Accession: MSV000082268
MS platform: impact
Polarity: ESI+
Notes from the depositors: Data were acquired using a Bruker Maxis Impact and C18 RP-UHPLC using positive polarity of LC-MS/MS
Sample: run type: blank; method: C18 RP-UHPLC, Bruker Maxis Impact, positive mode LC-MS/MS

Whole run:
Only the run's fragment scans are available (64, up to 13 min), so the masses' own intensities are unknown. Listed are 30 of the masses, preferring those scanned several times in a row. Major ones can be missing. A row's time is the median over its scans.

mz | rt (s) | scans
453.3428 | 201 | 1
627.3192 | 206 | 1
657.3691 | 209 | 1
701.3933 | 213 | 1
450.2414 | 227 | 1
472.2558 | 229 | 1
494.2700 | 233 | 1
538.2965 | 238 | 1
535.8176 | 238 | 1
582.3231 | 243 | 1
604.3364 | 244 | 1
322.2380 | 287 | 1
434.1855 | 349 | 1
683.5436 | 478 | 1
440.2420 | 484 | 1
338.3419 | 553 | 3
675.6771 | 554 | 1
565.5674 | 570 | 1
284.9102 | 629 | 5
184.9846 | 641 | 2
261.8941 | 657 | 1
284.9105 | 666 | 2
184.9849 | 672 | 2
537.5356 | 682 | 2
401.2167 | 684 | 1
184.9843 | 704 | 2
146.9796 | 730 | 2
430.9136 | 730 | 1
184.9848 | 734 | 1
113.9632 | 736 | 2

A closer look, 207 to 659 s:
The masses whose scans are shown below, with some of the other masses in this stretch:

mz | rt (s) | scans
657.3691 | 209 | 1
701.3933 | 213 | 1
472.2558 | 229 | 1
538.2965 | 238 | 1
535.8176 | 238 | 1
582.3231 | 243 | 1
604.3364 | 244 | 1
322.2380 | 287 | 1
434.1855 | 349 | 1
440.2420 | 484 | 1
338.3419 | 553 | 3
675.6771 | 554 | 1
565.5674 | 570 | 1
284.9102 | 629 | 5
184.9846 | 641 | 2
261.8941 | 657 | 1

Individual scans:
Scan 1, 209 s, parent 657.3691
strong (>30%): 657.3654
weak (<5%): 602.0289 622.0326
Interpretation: Ion formula C28H58NaO15+; adduct and structure open. This ion alone may not settle the call.

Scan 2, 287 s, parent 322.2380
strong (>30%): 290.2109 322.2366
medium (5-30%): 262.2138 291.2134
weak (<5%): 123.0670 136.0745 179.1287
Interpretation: [M+H]+ of C19H31NO3; a weak lead is methyl 12-(5-hydroxy-6-methyl-2-pyridinyl)dodecanoate, COC(=O)CCCCCCCCCCCc1ccc(O)c(C)n1 or something close to it. Confidence 0.51.
Annotated peaks:
  m/z 322.2366 C19H32NO3+ (precursor)
  m/z 290.2109 C18H28NO2+ (loss of CH4O)
  m/z 136.0745 C8H10NO+ (loss of C11H22O2)
Ranked candidates for C19H31NO3 [M+H]+:
  methyl 12-(5-hydroxy-6-methyl-2-pyridinyl)dodecanoate, COC(=O)CCCCCCCCCCCc1ccc(O)c(C)n1 0.27
  other 0.73

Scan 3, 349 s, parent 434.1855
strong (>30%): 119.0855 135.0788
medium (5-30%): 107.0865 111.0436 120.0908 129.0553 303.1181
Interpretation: No formula scored well. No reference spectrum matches.

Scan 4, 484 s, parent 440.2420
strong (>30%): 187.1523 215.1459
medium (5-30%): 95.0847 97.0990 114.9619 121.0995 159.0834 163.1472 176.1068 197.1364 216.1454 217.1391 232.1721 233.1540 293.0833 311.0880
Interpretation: Formula candidates: C18H38N3O7S+ 0.11. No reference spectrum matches.

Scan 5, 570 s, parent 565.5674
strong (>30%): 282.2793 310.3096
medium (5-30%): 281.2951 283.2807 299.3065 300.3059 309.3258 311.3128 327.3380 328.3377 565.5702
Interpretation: Likely N-[2-(hexadecanoylamino)ethyl]octadecanamide, CCCCCCCCCCCCCCCCCC(=O)NCCNC(=O)CCCCCCCCCCCCCCC or a close isomer (C36H72N2O2, [M+H]+). Confidence 0.73. Class: Fatty Acyls.
Annotated peaks:
  m/z 565.5702 C36H73N2O2+ (precursor)
  m/z 327.3380 C20H43N2O+
  m/z 310.3096 C20H40NO+
  m/z 309.3258 C20H41N2+
  m/z 299.3065 C18H39N2O+
  m/z 282.2793 C18H36NO+
  m/z 281.2951 C18H37N2+

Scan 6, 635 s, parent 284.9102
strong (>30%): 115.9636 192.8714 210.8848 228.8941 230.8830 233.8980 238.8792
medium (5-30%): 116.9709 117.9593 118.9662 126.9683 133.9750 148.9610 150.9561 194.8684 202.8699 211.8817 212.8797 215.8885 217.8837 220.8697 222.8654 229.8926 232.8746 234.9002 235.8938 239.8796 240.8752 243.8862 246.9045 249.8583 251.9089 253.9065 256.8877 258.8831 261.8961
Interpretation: Likely inorganic or metal-containing ion. Confidence 0.80.

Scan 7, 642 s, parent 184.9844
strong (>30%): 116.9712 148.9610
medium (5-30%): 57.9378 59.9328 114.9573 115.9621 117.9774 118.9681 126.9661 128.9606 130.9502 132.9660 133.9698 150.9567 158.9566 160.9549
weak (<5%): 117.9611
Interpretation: Likely inorganic or metal-containing ion. Confidence 0.80.

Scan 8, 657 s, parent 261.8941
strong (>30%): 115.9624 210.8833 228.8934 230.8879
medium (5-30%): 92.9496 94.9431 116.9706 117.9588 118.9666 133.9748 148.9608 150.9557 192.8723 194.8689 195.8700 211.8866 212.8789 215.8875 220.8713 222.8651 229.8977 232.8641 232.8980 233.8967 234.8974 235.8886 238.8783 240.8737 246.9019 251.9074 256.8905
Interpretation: Likely inorganic or metal-containing ion. Confidence 0.80.

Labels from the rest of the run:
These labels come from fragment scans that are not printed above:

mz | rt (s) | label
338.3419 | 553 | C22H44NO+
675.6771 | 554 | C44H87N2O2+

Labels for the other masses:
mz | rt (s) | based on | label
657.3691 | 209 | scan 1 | probably C28H58NaO15+
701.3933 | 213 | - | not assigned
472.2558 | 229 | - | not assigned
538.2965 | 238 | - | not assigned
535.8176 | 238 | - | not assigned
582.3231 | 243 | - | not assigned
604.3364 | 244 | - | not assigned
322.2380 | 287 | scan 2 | tentatively methyl 12-(5-hydroxy-6-methyl-2-pyridinyl)dodecanoate or an isomer, C19H31NO3 [M+H]+
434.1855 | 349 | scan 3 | not assigned
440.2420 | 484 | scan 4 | not assigned
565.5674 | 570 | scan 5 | likely N-[2-(hexadecanoylamino)ethyl]octadecanamide or an isomer, C36H72N2O2 [M+H]+, usually a lab contaminant
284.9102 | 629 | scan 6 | probably an inorganic or metal-containing ion
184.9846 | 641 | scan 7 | probably an inorganic or metal-containing ion
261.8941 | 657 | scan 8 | probably an inorganic or metal-containing ion